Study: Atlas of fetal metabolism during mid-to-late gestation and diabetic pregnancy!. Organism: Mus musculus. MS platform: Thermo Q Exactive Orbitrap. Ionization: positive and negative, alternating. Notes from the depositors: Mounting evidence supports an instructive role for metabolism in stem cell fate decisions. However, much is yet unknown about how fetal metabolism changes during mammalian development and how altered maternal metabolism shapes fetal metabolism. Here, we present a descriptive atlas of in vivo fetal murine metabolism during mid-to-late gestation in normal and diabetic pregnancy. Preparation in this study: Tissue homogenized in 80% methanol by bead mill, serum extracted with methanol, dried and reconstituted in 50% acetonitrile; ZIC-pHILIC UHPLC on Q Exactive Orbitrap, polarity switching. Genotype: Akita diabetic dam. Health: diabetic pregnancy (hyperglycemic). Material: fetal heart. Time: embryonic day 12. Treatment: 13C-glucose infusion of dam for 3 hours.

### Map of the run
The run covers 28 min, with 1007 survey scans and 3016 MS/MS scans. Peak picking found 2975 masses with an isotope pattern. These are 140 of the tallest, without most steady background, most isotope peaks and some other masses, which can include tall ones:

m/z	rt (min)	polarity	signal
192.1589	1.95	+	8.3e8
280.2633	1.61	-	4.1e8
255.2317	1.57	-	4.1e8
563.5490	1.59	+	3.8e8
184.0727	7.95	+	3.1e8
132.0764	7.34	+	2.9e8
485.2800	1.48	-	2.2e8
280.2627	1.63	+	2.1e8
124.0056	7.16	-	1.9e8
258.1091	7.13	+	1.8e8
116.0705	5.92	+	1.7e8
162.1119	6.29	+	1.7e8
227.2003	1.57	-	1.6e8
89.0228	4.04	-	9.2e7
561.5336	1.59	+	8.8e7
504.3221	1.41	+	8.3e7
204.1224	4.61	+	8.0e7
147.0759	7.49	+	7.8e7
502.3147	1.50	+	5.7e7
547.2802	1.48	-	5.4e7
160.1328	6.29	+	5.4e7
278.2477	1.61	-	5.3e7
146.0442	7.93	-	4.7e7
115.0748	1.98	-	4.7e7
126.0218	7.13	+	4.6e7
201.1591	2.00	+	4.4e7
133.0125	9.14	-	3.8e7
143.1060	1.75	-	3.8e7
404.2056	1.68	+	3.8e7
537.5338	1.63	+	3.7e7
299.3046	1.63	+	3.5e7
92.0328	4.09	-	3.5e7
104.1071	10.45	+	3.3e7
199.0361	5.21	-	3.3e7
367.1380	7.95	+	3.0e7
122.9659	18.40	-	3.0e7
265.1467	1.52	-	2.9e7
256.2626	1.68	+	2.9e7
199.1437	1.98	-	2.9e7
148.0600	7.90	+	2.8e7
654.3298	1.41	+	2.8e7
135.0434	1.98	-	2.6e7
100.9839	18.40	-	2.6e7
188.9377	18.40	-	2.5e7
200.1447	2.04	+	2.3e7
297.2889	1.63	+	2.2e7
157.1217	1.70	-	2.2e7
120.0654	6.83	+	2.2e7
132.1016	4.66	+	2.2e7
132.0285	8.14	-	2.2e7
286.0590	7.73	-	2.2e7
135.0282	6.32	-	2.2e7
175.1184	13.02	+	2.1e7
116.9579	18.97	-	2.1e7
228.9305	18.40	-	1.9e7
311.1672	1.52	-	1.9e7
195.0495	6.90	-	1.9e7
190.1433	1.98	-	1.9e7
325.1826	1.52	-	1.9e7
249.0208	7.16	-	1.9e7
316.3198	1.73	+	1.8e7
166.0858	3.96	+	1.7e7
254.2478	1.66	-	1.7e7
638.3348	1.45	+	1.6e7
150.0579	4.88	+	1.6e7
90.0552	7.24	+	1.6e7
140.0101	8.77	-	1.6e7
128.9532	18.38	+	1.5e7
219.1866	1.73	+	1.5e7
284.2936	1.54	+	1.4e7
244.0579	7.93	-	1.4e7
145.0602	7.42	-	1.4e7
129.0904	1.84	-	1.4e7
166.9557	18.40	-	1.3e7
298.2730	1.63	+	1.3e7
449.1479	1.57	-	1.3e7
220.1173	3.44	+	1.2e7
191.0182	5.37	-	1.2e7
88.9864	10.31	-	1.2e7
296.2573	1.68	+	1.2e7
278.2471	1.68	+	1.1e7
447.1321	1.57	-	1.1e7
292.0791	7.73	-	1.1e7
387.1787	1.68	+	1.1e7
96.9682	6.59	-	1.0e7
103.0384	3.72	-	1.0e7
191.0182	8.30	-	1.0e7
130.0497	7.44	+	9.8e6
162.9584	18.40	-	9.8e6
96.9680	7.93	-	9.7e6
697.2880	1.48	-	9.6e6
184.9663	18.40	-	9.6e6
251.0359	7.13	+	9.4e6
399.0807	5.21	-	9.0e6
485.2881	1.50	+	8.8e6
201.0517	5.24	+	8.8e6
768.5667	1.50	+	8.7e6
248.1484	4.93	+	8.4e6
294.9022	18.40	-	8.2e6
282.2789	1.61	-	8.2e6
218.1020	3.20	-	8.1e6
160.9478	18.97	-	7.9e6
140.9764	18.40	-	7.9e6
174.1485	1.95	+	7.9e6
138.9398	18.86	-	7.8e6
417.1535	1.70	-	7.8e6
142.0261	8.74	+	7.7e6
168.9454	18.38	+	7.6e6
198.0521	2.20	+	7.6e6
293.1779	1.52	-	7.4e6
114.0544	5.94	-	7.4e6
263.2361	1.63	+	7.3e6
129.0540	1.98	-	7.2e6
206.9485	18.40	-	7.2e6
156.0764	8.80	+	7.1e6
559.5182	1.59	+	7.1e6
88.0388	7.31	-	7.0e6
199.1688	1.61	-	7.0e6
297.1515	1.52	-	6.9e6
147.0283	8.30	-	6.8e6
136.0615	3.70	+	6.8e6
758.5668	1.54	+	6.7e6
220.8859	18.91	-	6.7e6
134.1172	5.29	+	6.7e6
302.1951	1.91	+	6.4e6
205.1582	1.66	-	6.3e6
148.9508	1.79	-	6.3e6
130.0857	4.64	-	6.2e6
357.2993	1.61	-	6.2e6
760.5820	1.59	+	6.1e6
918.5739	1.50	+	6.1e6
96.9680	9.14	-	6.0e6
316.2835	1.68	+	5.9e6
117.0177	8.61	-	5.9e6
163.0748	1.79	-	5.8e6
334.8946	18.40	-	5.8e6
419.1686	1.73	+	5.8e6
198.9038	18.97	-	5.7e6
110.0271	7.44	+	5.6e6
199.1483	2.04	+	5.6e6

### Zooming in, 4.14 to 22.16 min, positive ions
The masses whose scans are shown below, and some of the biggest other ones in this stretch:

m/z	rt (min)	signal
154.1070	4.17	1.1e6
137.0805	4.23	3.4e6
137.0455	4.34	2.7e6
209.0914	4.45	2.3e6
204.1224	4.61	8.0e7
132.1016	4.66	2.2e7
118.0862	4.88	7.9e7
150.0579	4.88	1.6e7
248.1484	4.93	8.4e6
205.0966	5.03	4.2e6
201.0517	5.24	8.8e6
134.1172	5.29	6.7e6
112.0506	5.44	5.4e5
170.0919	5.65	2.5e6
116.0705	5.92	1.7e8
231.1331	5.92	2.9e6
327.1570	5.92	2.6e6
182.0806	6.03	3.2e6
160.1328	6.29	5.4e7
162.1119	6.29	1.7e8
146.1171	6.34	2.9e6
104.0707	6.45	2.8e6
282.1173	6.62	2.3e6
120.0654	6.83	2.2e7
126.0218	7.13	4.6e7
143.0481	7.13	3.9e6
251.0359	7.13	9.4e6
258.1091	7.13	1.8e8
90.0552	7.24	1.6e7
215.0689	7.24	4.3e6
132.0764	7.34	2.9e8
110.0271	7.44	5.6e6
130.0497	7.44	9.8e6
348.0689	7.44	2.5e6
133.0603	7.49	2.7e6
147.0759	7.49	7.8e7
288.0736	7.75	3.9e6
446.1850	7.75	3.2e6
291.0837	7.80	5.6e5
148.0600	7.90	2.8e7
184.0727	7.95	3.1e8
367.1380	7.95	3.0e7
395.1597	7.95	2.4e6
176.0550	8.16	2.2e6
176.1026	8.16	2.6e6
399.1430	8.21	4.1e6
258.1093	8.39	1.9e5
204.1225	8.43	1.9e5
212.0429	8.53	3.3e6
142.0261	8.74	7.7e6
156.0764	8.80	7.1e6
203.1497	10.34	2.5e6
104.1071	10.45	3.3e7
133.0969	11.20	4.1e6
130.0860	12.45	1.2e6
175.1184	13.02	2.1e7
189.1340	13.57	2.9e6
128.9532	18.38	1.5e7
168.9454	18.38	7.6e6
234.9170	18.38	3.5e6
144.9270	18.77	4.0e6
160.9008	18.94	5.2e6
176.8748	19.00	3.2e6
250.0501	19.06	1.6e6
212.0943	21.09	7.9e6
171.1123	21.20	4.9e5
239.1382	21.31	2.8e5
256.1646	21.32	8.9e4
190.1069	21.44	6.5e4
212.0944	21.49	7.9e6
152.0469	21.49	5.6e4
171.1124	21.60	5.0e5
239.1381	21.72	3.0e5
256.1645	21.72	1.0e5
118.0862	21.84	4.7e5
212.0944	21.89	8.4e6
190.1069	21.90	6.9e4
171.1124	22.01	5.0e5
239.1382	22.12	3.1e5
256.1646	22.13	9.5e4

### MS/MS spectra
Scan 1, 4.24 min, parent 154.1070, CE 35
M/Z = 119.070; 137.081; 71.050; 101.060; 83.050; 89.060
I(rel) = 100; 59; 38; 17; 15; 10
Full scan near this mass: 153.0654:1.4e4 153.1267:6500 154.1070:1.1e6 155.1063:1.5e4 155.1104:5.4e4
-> [M+NH4]+ of C5H12O4, probably Pentaerythritol, OCC(CO)(CO)CO. Class: Organooxygen compounds.
Peak formulas, by exact mass:
- 137.081 C5H13O4+
- 119.070 C5H11O3+
- 101.060 C5H9O2+
- 89.060 C4H9O2+
- 83.050 C5H7O+
- 71.050 C4H7O+
Structure candidates for C5H12O4 [M+NH4]+, most likely first:
- Pentaerythritol, OCC(CO)(CO)CO (0.74)
- 2-Methylerythritol, CC(O)(CO)C(O)CO (0.03)
- not listed (0.23)

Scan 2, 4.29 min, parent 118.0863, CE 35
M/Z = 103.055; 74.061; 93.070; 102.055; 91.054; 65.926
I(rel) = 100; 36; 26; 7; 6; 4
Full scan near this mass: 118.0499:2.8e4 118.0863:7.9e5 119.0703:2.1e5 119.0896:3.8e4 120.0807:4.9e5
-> Ion formula C5H12NO2+; adduct and structure open. Some main peaks are unassigned, so the spectrum may be mixed.

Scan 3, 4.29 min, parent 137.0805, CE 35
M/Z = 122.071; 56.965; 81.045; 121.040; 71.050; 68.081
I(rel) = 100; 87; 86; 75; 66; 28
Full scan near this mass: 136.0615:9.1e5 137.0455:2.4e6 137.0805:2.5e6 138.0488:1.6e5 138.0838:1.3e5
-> Comes out with scan 1, and the two masses fit one molecule, C5H12O4, as [M+NH4]+ there and [M+H]+ here. The ion is then C5H13O4+.

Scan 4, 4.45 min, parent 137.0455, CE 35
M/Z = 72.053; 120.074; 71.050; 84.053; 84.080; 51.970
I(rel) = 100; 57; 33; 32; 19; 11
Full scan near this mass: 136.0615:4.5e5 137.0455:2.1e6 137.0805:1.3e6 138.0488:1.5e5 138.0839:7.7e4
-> Ion formula C5H5N4O+; adduct and structure open. This scan alone may not settle the call. Some main peaks are unassigned, so the spectrum may be mixed.

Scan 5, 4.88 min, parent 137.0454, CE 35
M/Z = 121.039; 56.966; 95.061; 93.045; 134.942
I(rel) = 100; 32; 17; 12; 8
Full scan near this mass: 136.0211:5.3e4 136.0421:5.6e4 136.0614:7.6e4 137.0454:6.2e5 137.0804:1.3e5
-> Ion formula C5H5N4O+; adduct and structure open. This scan alone may not settle the call. Some main peaks are unassigned, so the spectrum may be mixed.

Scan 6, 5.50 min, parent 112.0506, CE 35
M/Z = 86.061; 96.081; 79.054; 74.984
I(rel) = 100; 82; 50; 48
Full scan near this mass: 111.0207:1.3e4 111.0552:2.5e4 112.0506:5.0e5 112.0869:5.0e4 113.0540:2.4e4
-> Ion formula C4H6N3O+; adduct and structure open. This scan alone may not settle the call. Some main peaks are unassigned, so the spectrum may be mixed.

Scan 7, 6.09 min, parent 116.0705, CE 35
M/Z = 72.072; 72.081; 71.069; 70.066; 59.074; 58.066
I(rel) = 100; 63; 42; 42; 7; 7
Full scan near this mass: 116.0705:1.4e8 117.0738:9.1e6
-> Ion formula probably C5H10NO2+. Some main peaks are unassigned, so the spectrum may be mixed.

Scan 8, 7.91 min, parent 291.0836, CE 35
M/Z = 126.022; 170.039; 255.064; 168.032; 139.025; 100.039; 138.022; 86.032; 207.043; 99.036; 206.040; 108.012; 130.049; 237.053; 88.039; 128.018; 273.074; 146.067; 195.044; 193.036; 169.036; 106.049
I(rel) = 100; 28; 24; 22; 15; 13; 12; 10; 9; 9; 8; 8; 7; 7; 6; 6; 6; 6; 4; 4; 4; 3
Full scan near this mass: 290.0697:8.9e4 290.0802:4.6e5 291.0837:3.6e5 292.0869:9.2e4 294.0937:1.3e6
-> Losses from the precursor: 2 H2O to 255.064. By mass alone: 130.049 C5H8NO3+, 100.039 C4H6NO2+, 88.039 C3H6NO2+. No formula scored well. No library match.

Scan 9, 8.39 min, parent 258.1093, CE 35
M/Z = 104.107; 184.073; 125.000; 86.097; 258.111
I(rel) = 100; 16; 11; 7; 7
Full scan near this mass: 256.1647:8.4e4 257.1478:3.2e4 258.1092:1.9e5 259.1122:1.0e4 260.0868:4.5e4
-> Formula candidates: C8H21NO6P+ 0.83; C13H17NNaO3+ 0.09. Assuming C8H21NO6P+: assigned ions: 184.073 C5H15NO4P+, 125.000 C2H6O4P+, 104.107 C5H14NO+, 86.097 C5H12N+. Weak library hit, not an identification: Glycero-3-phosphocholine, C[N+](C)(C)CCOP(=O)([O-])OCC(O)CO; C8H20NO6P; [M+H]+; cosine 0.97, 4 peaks.

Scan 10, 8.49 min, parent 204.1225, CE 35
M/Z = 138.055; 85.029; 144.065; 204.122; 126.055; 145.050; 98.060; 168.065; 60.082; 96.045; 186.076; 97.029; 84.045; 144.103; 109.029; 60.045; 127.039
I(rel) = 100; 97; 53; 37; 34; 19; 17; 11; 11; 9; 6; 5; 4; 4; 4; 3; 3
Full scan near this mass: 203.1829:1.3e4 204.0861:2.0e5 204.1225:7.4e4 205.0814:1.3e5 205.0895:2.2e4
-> [M]+ of C9H18NO4; a weak lead is Acetylcarnitine, CC(=O)OC(CC(=O)O)C[N+](C)(C)C or something close to it. Class: Fatty Acyls. The spectrum may be mixed.
Peak formulas, by exact mass:
- 204.122 precursor
- 145.050 C6H9O4+
- 144.103 C7H14NO2+
- 144.065 C6H10NO3+
- 138.055 C7H8NO2+
- 126.055 C6H8NO2+
- 98.060 C5H8NO+
- 97.029 C5H5O2+
- 96.045 C5H6NO+
- 85.029 C4H5O2+
- 84.045 C4H6NO+
- 60.082 C3H10N+

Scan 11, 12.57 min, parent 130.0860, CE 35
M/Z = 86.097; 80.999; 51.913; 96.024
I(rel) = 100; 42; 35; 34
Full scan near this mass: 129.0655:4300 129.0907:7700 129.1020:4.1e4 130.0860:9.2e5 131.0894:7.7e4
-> Ion formula C6H12NO2+; adduct and structure open. Some main peaks are unassigned, so the spectrum may be mixed.

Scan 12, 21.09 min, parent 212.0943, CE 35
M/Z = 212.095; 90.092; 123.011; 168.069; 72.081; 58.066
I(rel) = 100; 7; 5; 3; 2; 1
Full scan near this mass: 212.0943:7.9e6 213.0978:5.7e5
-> Ion formula C7H18NO4S+; adduct and structure open. Class: Organic sulfonic acids and derivatives.
Peak formulas, by exact mass:
- 212.095 precursor
- 168.069 C5H14NO3S+
- 123.011 C3H7O3S+
- 90.092 C4H12NO+
- 72.081 C4H10N+
- 58.066 C3H8N+

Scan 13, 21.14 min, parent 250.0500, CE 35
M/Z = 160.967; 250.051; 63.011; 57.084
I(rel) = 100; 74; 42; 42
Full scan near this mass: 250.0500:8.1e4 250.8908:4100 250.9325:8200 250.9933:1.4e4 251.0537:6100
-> Ion formula C7H17KNO4S+; adduct and structure open. Another ion of the same compound would help confirm this.
Peak formulas, by exact mass:
- 250.051 precursor
- 160.967 C3H6KO3S+
- 63.011 C4HN+•

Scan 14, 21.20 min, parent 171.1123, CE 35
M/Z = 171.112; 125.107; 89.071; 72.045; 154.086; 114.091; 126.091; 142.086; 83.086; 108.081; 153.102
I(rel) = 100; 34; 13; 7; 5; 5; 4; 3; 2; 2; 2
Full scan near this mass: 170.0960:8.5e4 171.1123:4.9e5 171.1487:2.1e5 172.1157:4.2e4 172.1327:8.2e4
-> Ion formula C8H15N2O2+; adduct and structure open.
Peak formulas, by exact mass:
- 171.112 precursor
- 154.086 C8H12NO2+
- 153.102 C8H13N2O+
- 142.086 C7H12NO2+
- 126.091 C7H12NO+
- 125.107 C7H13N2+
- 114.091 C6H12NO+
- 108.081 C7H10N+
- 89.071 C3H9N2O+
- 83.086 C6H11+
- 72.045 C3H6NO+
Structure candidates for C8H14N2O2 [M+H]+, most likely first:
- 1,5-diazecane-2,6-dione, O=C1CCCCNC(=O)CCN1 (0.10)
- not listed (0.90)

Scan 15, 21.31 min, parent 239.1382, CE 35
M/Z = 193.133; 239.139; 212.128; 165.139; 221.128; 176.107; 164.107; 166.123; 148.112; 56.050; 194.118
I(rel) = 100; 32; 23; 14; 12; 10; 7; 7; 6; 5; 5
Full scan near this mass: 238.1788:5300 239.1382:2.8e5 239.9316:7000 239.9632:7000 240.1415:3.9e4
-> Ion formula C12H19N2O3+; adduct and structure open. Class: Carboxylic acids and derivatives.
Peak formulas, by exact mass:
- 239.139 precursor
- 221.128 C12H17N2O2+
- 212.128 C11H18NO3+
- 194.118 C11H16NO2+
- 193.133 C11H17N2O+
- 176.107 C11H14NO+
- 166.123 C10H16NO+
- 165.139 C10H17N2+
- 164.107 C10H14NO+
- 148.112 C10H14N+
- 56.050 C3H6N+

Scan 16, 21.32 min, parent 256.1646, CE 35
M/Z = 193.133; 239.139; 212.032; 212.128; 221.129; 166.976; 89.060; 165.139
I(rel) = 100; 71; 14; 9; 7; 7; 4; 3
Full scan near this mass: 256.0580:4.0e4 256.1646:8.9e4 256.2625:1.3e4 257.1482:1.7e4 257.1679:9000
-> Ion C12H22N3O3+, likely [M+NH4]+ of C12H18N2O3; structure open.
Peak formulas, by exact mass:
- 239.139 C12H19N2O3+
- 221.129 C12H17N2O2+
- 212.128 C11H18NO3+
- 193.133 C11H17N2O+

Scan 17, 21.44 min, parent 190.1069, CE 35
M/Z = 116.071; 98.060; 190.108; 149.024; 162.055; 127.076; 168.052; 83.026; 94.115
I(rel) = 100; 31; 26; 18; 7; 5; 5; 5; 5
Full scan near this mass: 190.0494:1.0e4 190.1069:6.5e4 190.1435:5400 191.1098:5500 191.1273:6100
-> Ion formula C8H16NO4+; adduct and structure open. Class: Carboxylic acids and derivatives.
Peak formulas, by exact mass:
- 190.108 precursor
- 127.076 C7H11O2+
- 116.071 C5H10NO2+
- 98.060 C5H8NO+

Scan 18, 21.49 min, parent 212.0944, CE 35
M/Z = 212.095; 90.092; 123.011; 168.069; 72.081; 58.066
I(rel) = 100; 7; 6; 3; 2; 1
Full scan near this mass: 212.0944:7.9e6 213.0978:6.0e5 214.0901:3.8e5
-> Ion formula C7H18NO4S+; adduct and structure open. Class: Organic sulfonic acids and derivatives.
Peak formulas, by exact mass:
- 212.095 precursor
- 168.069 C5H14NO3S+
- 123.011 C3H7O3S+
- 90.092 C4H12NO+
- 72.081 C4H10N+
- 58.066 C3H8N+

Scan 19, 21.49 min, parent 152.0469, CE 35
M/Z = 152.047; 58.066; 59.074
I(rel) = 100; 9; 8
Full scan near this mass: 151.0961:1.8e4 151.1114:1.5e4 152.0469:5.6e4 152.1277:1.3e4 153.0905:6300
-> Ion formula C6H11KNO+; adduct and structure open. Another ion of the same compound would help confirm this.
Peak formulas, by exact mass:
- 152.047 precursor
- 58.066 C3H8N+

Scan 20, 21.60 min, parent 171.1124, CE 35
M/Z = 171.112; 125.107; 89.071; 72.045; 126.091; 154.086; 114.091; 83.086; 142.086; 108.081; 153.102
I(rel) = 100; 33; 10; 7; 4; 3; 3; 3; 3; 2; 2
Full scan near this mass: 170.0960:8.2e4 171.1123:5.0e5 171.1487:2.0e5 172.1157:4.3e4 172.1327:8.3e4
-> Ion formula C8H15N2O2+; adduct and structure open.
Peak formulas, by exact mass:
- 171.112 precursor
- 154.086 C8H12NO2+
- 153.102 C8H13N2O+
- 142.086 C7H12NO2+
- 126.091 C7H12NO+
- 125.107 C7H13N2+
- 114.091 C6H12NO+
- 108.081 C7H10N+
- 89.071 C3H9N2O+
- 83.086 C6H11+
- 72.045 C3H6NO+
Structure candidates for C8H14N2O2 [M+H]+, most likely first:
- 1,5-diazecane-2,6-dione, O=C1CCCCNC(=O)CCN1 (0.10)
- not listed (0.90)

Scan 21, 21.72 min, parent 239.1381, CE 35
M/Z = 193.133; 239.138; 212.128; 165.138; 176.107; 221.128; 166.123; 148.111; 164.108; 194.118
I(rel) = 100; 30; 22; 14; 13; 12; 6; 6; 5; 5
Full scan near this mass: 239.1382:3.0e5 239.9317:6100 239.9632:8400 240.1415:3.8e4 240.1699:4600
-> Ion formula C12H19N2O3+; adduct and structure open. Class: Carboxylic acids and derivatives.
Peak formulas, by exact mass:
- 239.138 precursor
- 221.128 C12H17N2O2+
- 212.128 C11H18NO3+
- 194.118 C11H16NO2+
- 193.133 C11H17N2O+
- 176.107 C11H14NO+
- 166.123 C10H16NO+
- 165.138 C10H17N2+
- 164.108 C10H14NO+
- 148.111 C10H14N+

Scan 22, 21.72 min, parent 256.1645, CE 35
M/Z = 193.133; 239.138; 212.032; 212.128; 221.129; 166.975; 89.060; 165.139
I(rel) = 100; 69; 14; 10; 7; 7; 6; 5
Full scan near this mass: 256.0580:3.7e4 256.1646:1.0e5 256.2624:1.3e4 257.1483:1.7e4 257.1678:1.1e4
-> Ion C12H22N3O3+, likely [M+NH4]+ of C12H18N2O3; structure open.
Peak formulas, by exact mass:
- 239.138 C12H19N2O3+
- 221.129 C12H17N2O2+
- 212.128 C11H18NO3+
- 193.133 C11H17N2O+
- 165.139 C10H17N2+

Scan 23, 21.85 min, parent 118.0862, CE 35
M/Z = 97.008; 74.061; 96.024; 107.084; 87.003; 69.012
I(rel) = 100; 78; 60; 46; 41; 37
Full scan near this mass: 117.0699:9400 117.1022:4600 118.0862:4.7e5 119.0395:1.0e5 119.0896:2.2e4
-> Ion formula C5H12NO2+; adduct and structure open. This scan alone may not settle the call. Some main peaks are unassigned, so the spectrum may be mixed.

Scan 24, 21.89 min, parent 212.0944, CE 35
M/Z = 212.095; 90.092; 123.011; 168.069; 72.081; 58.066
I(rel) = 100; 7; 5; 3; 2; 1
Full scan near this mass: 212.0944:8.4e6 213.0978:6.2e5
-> Ion formula C7H18NO4S+; adduct and structure open. Class: Organic sulfonic acids and derivatives.
Peak formulas, by exact mass:
- 212.095 precursor
- 168.069 C5H14NO3S+
- 123.011 C3H7O3S+
- 90.092 C4H12NO+
- 72.081 C4H10N+
- 58.066 C3H8N+

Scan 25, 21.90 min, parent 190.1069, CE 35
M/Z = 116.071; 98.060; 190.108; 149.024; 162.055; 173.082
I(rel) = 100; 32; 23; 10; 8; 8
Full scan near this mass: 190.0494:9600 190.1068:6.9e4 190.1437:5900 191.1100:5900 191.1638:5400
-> Ion formula C8H16NO4+; adduct and structure open. Class: Carboxylic acids and derivatives.
Peak formulas, by exact mass:
- 190.108 precursor
- 173.082 C8H13O4+
- 116.071 C5H10NO2+
- 98.060 C5H8NO+

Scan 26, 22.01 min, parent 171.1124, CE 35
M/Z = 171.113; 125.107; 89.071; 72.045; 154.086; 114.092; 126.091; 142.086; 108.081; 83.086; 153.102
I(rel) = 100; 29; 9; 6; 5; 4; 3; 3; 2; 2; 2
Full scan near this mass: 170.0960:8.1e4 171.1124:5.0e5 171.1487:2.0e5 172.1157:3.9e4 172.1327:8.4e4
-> Ion formula C8H15N2O2+; adduct and structure open.
Peak formulas, by exact mass:
- 171.113 precursor
- 154.086 C8H12NO2+
- 153.102 C8H13N2O+
- 142.086 C7H12NO2+
- 126.091 C7H12NO+
- 125.107 C7H13N2+
- 114.092 C6H12NO+
- 108.081 C7H10N+
- 89.071 C3H9N2O+
- 83.086 C6H11+
- 72.045 C3H6NO+
Structure candidates for C8H14N2O2 [M+H]+, most likely first:
- 1,5-diazecane-2,6-dione, O=C1CCCCNC(=O)CCN1 (0.10)
- not listed (0.90)

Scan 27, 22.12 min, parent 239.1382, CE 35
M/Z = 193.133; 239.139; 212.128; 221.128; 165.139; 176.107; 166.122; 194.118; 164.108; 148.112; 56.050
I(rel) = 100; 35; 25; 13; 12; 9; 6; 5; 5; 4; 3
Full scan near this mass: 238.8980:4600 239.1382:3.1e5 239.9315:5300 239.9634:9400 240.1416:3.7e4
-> Ion formula C12H19N2O3+; adduct and structure open. Class: Carboxylic acids and derivatives.
Peak formulas, by exact mass:
- 239.139 precursor
- 221.128 C12H17N2O2+
- 212.128 C11H18NO3+
- 194.118 C11H16NO2+
- 193.133 C11H17N2O+
- 176.107 C11H14NO+
- 166.122 C10H16NO+
- 165.139 C10H17N2+
- 164.108 C10H14NO+
- 148.112 C10H14N+

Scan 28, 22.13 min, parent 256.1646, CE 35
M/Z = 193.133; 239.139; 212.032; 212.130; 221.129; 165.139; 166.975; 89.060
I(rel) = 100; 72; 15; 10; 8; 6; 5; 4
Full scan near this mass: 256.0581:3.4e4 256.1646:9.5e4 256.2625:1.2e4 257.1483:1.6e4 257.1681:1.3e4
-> Ion C12H22N3O3+, likely [M+NH4]+ of C12H18N2O3; structure open.
Peak formulas, by exact mass:
- 239.139 C12H19N2O3+
- 221.129 C12H17N2O2+
- 193.133 C11H17N2O+
- 165.139 C10H17N2+

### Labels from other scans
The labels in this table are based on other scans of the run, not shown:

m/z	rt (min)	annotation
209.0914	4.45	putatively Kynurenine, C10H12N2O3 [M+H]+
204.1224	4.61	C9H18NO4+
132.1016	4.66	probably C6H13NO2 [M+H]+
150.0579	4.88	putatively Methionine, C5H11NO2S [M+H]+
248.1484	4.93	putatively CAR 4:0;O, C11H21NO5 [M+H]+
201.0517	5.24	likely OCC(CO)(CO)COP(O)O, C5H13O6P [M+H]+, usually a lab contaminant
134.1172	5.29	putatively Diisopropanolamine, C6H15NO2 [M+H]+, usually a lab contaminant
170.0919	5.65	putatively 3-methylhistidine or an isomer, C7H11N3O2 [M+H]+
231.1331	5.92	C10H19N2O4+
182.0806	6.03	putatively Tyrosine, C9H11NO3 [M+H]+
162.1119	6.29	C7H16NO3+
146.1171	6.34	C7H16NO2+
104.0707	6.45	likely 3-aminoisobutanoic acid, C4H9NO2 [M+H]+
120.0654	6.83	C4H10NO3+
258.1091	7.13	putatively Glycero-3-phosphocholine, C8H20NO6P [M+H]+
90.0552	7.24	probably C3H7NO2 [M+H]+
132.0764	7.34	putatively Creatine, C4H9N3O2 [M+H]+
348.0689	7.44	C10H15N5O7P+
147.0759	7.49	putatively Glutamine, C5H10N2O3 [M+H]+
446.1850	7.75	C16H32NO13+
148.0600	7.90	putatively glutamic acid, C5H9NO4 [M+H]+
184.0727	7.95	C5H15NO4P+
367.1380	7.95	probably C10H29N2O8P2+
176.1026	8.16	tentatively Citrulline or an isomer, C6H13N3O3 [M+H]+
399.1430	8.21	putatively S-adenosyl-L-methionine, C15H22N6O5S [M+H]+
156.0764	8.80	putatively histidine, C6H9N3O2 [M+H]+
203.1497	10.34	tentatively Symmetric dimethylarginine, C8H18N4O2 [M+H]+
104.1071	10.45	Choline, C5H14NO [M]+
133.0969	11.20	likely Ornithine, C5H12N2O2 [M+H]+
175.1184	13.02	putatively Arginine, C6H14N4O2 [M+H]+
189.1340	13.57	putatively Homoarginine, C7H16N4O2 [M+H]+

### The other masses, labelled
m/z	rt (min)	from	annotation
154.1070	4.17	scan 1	likely Pentaerythritol, C5H12O4 [M+NH4]+
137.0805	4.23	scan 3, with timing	probably [M+H]+ of the molecule that gives 154.1070 (likely Pentaerythritol)
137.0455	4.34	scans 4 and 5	probably C5H5N4O+ (the spectrum may be mixed)
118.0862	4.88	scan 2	probably C5H12NO2+ (the spectrum may be mixed)
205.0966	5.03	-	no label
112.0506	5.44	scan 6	probably C4H6N3O+ (the spectrum may be mixed)
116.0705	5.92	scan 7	tentatively C5H10NO2+ (the spectrum may be mixed)
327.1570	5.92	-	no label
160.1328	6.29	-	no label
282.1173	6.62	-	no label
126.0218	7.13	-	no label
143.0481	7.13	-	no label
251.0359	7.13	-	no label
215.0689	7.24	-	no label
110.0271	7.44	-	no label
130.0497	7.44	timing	probably [M+H-NH3]+ of the molecule that gives 147.0759 (putatively Glutamine)
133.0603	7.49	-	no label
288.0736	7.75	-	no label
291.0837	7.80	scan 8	no label
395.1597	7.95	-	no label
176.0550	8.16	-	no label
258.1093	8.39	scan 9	no label
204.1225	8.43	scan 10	tentatively Acetylcarnitine or an isomer, C9H18NO4 [M]+ (the spectrum may be mixed)
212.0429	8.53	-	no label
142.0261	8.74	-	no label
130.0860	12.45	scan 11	probably C6H12NO2+ (the spectrum may be mixed)
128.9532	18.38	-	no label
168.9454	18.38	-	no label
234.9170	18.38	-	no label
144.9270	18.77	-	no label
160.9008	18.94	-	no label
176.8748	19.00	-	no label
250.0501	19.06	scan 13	probably C7H17KNO4S+
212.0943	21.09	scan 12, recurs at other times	C7H18NO4S+ (perhaps background, or a peak's tail)
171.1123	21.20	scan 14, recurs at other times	C8H15N2O2+ (perhaps background, or a peak's tail)
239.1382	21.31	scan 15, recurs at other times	C12H19N2O3+ (perhaps background, or a peak's tail)
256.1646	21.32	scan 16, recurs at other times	probably C12H18N2O3 [M+NH4]+ (perhaps background, or a peak's tail)
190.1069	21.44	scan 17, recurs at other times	C8H16NO4+ (perhaps background, or a peak's tail)
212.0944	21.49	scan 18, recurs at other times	C7H18NO4S+ (perhaps background, or a peak's tail)
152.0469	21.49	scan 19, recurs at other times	probably C6H11KNO+ (perhaps background, or a peak's tail)
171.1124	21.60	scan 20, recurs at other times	C8H15N2O2+ (perhaps background, or a peak's tail)
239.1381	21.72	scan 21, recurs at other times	C12H19N2O3+ (perhaps background, or a peak's tail)
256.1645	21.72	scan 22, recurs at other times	probably C12H18N2O3 [M+NH4]+ (perhaps background, or a peak's tail)
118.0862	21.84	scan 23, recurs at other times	probably C5H12NO2+ (the spectrum may be mixed) (perhaps background, or a peak's tail)
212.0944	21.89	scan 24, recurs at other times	C7H18NO4S+ (perhaps background, or a peak's tail)
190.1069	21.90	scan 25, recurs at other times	C8H16NO4+ (perhaps background, or a peak's tail)
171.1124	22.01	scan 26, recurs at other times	C8H15N2O2+ (perhaps background, or a peak's tail)
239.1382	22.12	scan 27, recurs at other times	C12H19N2O3+ (perhaps background, or a peak's tail)
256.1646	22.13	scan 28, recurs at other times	probably C12H18N2O3 [M+NH4]+ (perhaps background, or a peak's tail)

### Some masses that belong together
- At 4.17 min, 2 masses probably come from one molecule, likely Pentaerythritol (C5H12O4): 154.1070 [M+NH4]+ and 137.0805 [M+H]+.
- At 7.49 min, 2 masses probably come from one molecule, putatively Glutamine (C5H10N2O3): 147.0759 [M+H]+ and 130.0497 [M+H-NH3]+.